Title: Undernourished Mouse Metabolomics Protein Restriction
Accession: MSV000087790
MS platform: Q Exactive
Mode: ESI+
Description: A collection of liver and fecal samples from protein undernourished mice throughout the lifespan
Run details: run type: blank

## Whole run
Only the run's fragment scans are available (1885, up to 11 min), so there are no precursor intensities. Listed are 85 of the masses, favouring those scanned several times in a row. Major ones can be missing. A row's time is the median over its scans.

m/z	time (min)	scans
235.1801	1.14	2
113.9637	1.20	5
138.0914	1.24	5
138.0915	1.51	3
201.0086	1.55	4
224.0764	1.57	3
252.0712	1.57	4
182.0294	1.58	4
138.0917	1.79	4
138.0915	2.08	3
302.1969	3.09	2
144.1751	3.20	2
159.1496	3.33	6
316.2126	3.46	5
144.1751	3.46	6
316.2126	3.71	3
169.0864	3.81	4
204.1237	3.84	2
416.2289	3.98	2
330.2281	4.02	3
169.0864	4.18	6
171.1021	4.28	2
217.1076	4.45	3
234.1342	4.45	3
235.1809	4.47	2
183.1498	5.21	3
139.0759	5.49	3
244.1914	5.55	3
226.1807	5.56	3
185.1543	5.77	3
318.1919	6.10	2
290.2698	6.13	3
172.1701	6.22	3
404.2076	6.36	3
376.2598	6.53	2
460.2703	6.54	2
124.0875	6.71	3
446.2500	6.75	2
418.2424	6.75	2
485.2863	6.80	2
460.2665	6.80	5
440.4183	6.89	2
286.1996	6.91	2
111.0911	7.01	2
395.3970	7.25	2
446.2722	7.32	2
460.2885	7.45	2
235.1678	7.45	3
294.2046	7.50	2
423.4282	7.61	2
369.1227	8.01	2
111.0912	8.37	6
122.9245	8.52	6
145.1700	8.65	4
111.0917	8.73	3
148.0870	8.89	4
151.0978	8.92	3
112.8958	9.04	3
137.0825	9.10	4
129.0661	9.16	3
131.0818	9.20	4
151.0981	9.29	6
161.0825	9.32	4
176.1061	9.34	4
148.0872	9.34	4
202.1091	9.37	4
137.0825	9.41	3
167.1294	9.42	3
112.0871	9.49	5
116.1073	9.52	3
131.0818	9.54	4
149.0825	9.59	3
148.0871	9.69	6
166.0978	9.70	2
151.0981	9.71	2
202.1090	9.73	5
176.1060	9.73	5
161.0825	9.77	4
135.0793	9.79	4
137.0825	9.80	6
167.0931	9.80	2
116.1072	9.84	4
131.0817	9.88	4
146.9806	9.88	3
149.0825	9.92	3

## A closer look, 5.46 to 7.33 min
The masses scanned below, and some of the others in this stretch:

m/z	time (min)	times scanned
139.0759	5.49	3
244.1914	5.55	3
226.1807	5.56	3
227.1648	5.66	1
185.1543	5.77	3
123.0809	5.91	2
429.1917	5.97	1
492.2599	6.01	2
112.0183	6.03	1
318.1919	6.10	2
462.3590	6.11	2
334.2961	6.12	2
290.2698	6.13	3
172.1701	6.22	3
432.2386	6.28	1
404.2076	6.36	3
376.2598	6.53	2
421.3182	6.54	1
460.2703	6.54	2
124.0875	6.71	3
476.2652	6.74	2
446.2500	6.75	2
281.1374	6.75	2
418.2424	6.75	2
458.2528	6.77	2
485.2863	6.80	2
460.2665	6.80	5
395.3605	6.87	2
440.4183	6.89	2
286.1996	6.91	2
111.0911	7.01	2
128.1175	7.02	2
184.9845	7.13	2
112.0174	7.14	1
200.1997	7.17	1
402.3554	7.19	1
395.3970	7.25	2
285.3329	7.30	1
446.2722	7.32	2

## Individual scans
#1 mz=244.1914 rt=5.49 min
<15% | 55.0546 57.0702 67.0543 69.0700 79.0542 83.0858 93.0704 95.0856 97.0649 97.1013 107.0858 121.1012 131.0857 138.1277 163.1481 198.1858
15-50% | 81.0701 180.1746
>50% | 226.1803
Ion C13H26NO3+, likely [M+H]+ of C13H25NO3; structure open. Likely class: Fatty Acyls.
Assigned peaks:
- 226.1803 = C13H24NO2+ (H2O lost)
- 198.1858 = C12H24NO+ (CH2O2 lost)
- 180.1746 = C12H22N+ (CH2O2 + H2O lost)
- 163.1481 = C12H19+
- 138.1277 = C9H16N+ (C4H10O3 lost)
- 131.0857 = C10H11+
- 121.1012 = C9H13+
- 107.0858 = C8H11+
- 97.1013 = C7H13+ (C6H13NO3 lost)
- 97.0649 = C6H9O+ (C7H17NO2 lost)
- 95.0856 = C7H11+ (C6H15NO3 lost)
- 93.0704 = C7H9+
- 83.0858 = C6H11+ (C7H15NO3 lost)
- 81.0701 = C6H9+ (C7H17NO3 lost)
- 79.0542 = C6H7+
- 69.0700 = C5H9+ (C8H17NO3 lost)
- 67.0543 = C5H7+ (C8H19NO3 lost)
- 57.0702 = C4H9+ (C9H17NO3 lost)
- 55.0546 = C4H7+ (C9H19NO3 lost)
Candidates for C13H25NO3 [M+H]+, with the chance of each:
- 13-amino-13-oxotridecanoic acid, NC(=O)CCCCCCCCCCCC(=O)O (in silico) 0.21
- other 0.79

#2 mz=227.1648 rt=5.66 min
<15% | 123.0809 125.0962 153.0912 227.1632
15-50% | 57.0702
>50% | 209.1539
Composition C13H23O3+; not identified further.
Assigned peaks:
- 227.1632 = C13H23O3+ (precursor)
- 209.1539 = C13H21O2+ (H2O lost)
- 153.0912 = C9H13O2+ (C4H10O lost)
- 125.0962 = C8H13O+ (C5H10O2 lost)
- 123.0809 = C8H11O+ (C5H12O2 lost)
- 57.0702 = C4H9+ (C9H14O3 lost)

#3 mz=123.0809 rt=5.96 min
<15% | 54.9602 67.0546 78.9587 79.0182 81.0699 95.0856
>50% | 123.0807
Ion C8H11O+, likely [M+H]+ of C8H10O; structure open.
Assigned peaks:
- 123.0807 = C8H11O+ (precursor)
- 95.0856 = C7H11+ (CO lost)
- 81.0699 = C6H9+ (C2H2O lost)
- 79.0182 = C5H3O+ (C3H8 lost)
- 67.0546 = C5H7+ (C3H4O lost)
Candidates for C8H10O [M+H]+, with the chance of each:
- 4-Ethylphenol, CCc1ccc(O)cc1 0.09
- 2-Phenylethanol, OCCc1ccccc1 0.04
- 2-Ethylphenol, CCc1ccccc1O 0.03
- 2-Methylbenzyl alcohol, Cc1ccccc1CO 0.03
- other 0.81

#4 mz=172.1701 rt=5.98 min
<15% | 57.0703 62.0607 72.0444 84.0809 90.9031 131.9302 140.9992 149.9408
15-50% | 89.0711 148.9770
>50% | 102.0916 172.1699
Ion C10H22NO+, likely [M+H]+ of C10H21NO; structure open.
Assigned peaks:
- 172.1699 = C10H22NO+ (precursor)
- 102.0916 = C5H12NO+ (C5H10 lost)
- 84.0809 = C5H10N+ (C5H12O lost)
- 72.0444 = C3H6NO+ (C7H16 lost)
- 62.0607 = C2H8NO+ (C8H14 lost)
- 57.0703 = C4H9+ (C6H13NO lost)

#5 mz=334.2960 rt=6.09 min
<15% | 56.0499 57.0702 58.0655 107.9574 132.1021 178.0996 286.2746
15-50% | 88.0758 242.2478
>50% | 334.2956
Composition C18H40NO4+; not identified further. Likely class: Organonitrogen compounds.
Assigned peaks:
- 334.2956 = C18H40NO4+ (precursor)
- 286.2746 = C17H36NO2+ (CH4O2 lost)
- 242.2478 = C15H32NO+ (C3H8O3 lost)
- 132.1021 = C6H14NO2+
- 88.0758 = C4H10NO+
- 58.0655 = C3H8N+
- 57.0702 = C4H9+
- 56.0499 = C3H6N+

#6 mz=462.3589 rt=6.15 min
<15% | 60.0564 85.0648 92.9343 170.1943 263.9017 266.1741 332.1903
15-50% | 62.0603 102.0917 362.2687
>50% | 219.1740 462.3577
Ion C28H48NO4+, likely [M+H]+ of C28H47NO4; structure open.
Assigned peaks:
- 462.3577 = C28H48NO4+ (precursor)
- 362.2687 = C22H36NO3+ (C6H12O lost)
- 266.1741 = C15H24NO3+ (C13H24O lost)
- 219.1740 = C15H23O+
- 102.0917 = C5H12NO+
- 85.0648 = C5H9O+
- 62.0603 = C2H8NO+
Candidates for C28H47NO4 [M+H]+, with the chance of each:
- CC(C)(C)c1cc(CCC(=O)OCCN2C(C)(C)CC(O)CC2(C)C)cc(C(C)(C)C)c1O (in silico) 0.21
- CC(C)(C)c1cc(CCC(=O)OC2CC(C)(C)N(CCO)C(C)(C)C2)cc(C(C)(C)C)c1O 0.04
- CCCCc1cc(CCC(=O)OCCN2C(C)(C)CC(O)CC2(C)C)cc(CCCC)c1O 0.04
- other 0.71

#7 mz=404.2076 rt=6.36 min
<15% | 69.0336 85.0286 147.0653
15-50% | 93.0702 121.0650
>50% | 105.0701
Ion C22H30NO6+, likely [M+NH4]+ of C22H26O6; structure open.
Assigned peaks:
- 147.0653 = C6H11O4+
- 121.0650 = C8H9O+
- 105.0701 = C8H9+
- 93.0702 = C7H9+
- 85.0286 = C4H5O2+
- 69.0336 = C4H5O+
Candidates for C22H26O6 [M+NH4]+, with the chance of each:
- Cc1ccc(C2OC3COC(c4ccc(C)cc4)OC3C(C(O)CO)O2)cc1 0.47
- Cc1ccc(C2OCC(C(O)C(O)C3COC(c4ccc(C)cc4)O3)O2)cc1 0.09
- Cc1ccccc1C1OC2COC(c3ccccc3C)OC2C(C(O)CO)O1 0.04
- Cc1ccc(C2OCC(C3OC(c4ccc(C)cc4)OC3C(O)CO)O2)cc1 0.03
- other 0.37

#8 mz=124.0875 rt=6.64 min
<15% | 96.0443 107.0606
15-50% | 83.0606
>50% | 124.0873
Composition C6H10N3+; not identified further. Likely class: Diazines.
Assigned peaks:
- 124.0873 = C6H10N3+ (precursor)
- 107.0606 = C6H7N2+ (NH3 lost)
- 83.0606 = C4H7N2+ (C2H3N lost)

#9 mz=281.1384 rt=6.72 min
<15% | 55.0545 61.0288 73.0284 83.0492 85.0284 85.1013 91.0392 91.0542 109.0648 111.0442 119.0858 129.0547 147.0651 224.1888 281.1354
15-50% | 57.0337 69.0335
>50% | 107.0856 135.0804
Composition C15H21O5+; not identified further.
Assigned peaks:
- 281.1354 = C15H21O5+ (precursor)
- 147.0651 = C6H11O4+ (C9H10O lost)
- 135.0804 = C9H11O+ (C6H10O4 lost)
- 129.0547 = C6H9O3+ (C9H12O2 lost)
- 119.0858 = C9H11+ (C6H10O5 lost)
- 111.0442 = C6H7O2+ (C9H14O3 lost)
- 109.0648 = C7H9O+ (C8H12O4 lost)
- 107.0856 = C8H11+ (C7H10O5 lost)
- 91.0542 = C7H7+ (C8H14O5 lost)
- 91.0392 = C3H7O3+ (C12H14O2 lost)
- 85.1013 = C6H13+ (C9H8O5 lost)
- 85.0284 = C4H5O2+ (C11H16O3 lost)
- 83.0492 = C5H7O+ (C10H14O4 lost)
- 73.0284 = C3H5O2+
- 69.0335 = C4H5O+
- 61.0288 = C2H5O2+
- 57.0337 = C3H5O+
- 55.0545 = C4H7+
Candidates for C15H22O6 [M+H-H2O]+, with the chance of each:
- Cc1ccc(C2OC(CO)C(O)C(C(O)CO)O2)cc1C 0.27
- Cc1ccc(C2OCC(O)C(C(O)C(O)CO)O2)cc1C 0.09
- Cc1ccc(C2OCC(O)C(C(O)C(O)CO)O2)c(C)c1 0.07
- other 0.57

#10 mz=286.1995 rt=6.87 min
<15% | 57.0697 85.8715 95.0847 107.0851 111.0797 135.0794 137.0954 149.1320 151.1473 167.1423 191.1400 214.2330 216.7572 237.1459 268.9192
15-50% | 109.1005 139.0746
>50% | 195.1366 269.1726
Ion C15H28NO4+, likely [M+NH4]+ of C15H24O4; structure open.
Assigned peaks:
- 269.1726 = C15H25O4+ (NH3 lost)
- 195.1366 = C12H19O2+ (C3H9NO2 lost)
- 167.1423 = C11H19O+ (C4H9NO3 lost)
- 151.1473 = C11H19+ (C4H9NO4 lost)
- 149.1320 = C11H17+ (C4H11NO4 lost)
- 139.0746 = C8H11O2+ (C7H17NO2 lost)
- 137.0954 = C9H13O+ (C6H15NO3 lost)
- 135.0794 = C9H11O+
- 111.0797 = C7H11O+ (C8H17NO3 lost)
- 109.1005 = C8H13+ (C7H15NO4 lost)
- 107.0851 = C8H11+ (C7H17NO4 lost)
- 95.0847 = C7H11+ (C8H17NO4 lost)
- 57.0697 = C4H9+

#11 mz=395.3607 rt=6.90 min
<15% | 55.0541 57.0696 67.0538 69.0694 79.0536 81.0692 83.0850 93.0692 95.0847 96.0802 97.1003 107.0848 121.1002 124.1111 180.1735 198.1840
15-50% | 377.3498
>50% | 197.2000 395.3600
Composition C24H47N2O2+; not identified further.
Assigned peaks:
- 395.3600 = C24H47N2O2+ (precursor)
- 377.3498 = C24H45N2O+ (H2O lost)
- 198.1840 = C12H24NO+ (C12H23NO lost)
- 197.2000 = C12H25N2+ (C12H22O2 lost)
- 180.1735 = C12H22N+
- 124.1111 = C8H14N+
- 121.1002 = C9H13+
- 107.0848 = C8H11+
- 97.1003 = C7H13+
- 96.0802 = C6H10N+
- 95.0847 = C7H11+
- 93.0692 = C7H9+
- 83.0850 = C6H11+
- 81.0692 = C6H9+
- 79.0536 = C6H7+
- 69.0694 = C5H9+
- 67.0538 = C5H7+
- 57.0696 = C4H9+
- 55.0541 = C4H7+

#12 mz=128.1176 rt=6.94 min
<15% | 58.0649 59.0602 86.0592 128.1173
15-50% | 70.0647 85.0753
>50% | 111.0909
Level 3: related to the [M+H]+ ion of 1-Methylhistamine, Cn1cnc(CCN)c1, with +H2 (+2.0157 Da). Formula C6H13N3, [M+H]+. The formula is firmer than the structure.
Assigned peaks:
- 128.1173 = C6H14N3+ (precursor)
- 111.0909 = C6H11N2+ (NH3 lost)
- 70.0647 = C4H8N+ (C2H6N2 lost)
- 58.0649 = C3H8N+ (C3H6N2 lost)

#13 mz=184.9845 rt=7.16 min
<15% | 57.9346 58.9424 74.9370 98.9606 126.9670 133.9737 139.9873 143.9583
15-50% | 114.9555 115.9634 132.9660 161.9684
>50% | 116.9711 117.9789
Likely inorganic or metal-containing ion.

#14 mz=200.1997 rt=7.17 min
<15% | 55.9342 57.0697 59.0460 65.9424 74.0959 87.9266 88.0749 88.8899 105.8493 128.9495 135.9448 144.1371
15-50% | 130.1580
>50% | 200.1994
Tentative composition C12H26NO+.
Assigned peaks:
- 200.1994 = C12H26NO+ (precursor)
- 144.1371 = C8H18NO+ (C4H8 lost)
- 130.1580 = C8H20N+ (C4H6O lost)
- 88.0749 = C4H10NO+ (C8H16 lost)
- 74.0959 = C4H12N+ (C8H14O lost)
- 57.0697 = C4H9+ (C8H17NO lost)

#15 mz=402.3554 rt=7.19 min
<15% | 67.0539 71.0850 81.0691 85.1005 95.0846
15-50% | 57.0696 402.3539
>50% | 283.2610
Composition C23H48NO4+; not identified further.
Assigned peaks:
- 402.3539 = C23H48NO4+ (precursor)
- 283.2610 = C18H35O2+ (C5H13NO2 lost)
- 95.0846 = C7H11+
- 85.1005 = C6H13+
- 81.0691 = C6H9+
- 71.0850 = C5H11+
- 67.0539 = C5H7+
- 57.0696 = C4H9+
Candidates for C23H48NO4 [M]+, with the chance of each:
- 2-hexadecanoyloxyethyl-bis(2-hydroxyethyl)-methylazanium, CCCCCCCCCCCCCCCC(=O)OCC[N+](C)(CCO)CCO 0.37
- other 0.63

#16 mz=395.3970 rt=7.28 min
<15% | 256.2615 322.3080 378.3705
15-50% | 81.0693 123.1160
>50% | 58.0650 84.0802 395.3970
[M+H]+ of C25H50N2O; probably N-(2,2,6,6-tetramethylpiperidin-4-yl)hexadecanamide, CCCCCCCCCCCCCCCC(=O)NC1CC(C)(C)NC(C)(C)C1 or a near isomer. Likely class: Fatty Acyls.
Assigned peaks:
- 395.3970 = C25H51N2O+ (precursor)
- 378.3705 = C25H48NO+ (NH3 lost)
- 322.3080 = C21H40NO+ (C4H11N lost)
- 256.2615 = C16H34NO+ (C9H17N lost)
- 123.1160 = C9H15+
- 84.0802 = C5H10N+
- 81.0693 = C6H9+
- 58.0650 = C3H8N+

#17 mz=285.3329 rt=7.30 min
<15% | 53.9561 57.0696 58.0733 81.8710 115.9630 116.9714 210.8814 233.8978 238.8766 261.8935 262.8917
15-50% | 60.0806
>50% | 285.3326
Small ions: 60.0806 C3H10N+, 57.0696 C4H9+.

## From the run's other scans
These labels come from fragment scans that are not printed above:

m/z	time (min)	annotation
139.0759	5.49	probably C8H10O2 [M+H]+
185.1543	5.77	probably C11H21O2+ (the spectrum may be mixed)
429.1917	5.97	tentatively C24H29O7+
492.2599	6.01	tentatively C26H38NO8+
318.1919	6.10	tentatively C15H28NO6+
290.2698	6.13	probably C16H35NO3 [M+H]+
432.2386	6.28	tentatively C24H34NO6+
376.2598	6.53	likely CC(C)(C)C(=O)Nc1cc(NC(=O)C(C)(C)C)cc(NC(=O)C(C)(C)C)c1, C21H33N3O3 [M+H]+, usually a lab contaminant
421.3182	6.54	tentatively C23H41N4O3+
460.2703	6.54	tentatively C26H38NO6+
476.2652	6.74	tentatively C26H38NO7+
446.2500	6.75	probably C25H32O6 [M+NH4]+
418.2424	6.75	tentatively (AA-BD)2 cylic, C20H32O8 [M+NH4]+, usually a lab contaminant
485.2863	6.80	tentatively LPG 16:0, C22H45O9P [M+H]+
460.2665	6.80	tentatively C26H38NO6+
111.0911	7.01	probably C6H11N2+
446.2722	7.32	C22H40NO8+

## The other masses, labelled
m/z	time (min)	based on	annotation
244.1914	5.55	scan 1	probably C13H25NO3 [M+H]+
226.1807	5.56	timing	probably [M+H-H2O]+ of the molecule that gives 244.1914 (C13H25NO3)
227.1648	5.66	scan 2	C13H23O3+
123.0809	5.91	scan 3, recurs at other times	probably C8H10O [M+H]+ (perhaps background, or a peak's tail)
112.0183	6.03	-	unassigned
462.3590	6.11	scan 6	probably C28H47NO4 [M+H]+
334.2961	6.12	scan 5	C18H40NO4+
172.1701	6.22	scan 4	probably C10H21NO [M+H]+
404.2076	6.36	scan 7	probably C22H26O6 [M+NH4]+
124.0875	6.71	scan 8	C6H10N3+
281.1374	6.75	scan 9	C15H21O5+
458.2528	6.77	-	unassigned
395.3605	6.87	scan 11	C24H47N2O2+
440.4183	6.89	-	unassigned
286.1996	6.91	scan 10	probably C15H24O4 [M+NH4]+
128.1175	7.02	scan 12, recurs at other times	probably C6H13N3 [M+H]+ (perhaps background, or a peak's tail)
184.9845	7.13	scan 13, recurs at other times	probably an inorganic or metal-containing ion (perhaps background, or a peak's tail)
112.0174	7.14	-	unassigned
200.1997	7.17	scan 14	tentatively C12H26NO+
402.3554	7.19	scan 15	C23H48NO4+
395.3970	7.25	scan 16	likely N-(2,2,6,6-tetramethylpiperidin-4-yl)hexadecanamide or an isomer, C25H50N2O [M+H]+, usually a lab contaminant
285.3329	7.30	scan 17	unassigned

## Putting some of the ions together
- At 5.55 min, 2 masses probably come from one molecule, C13H25NO3: 244.1914 [M+H]+ and 226.1807 [M+H-H2O]+.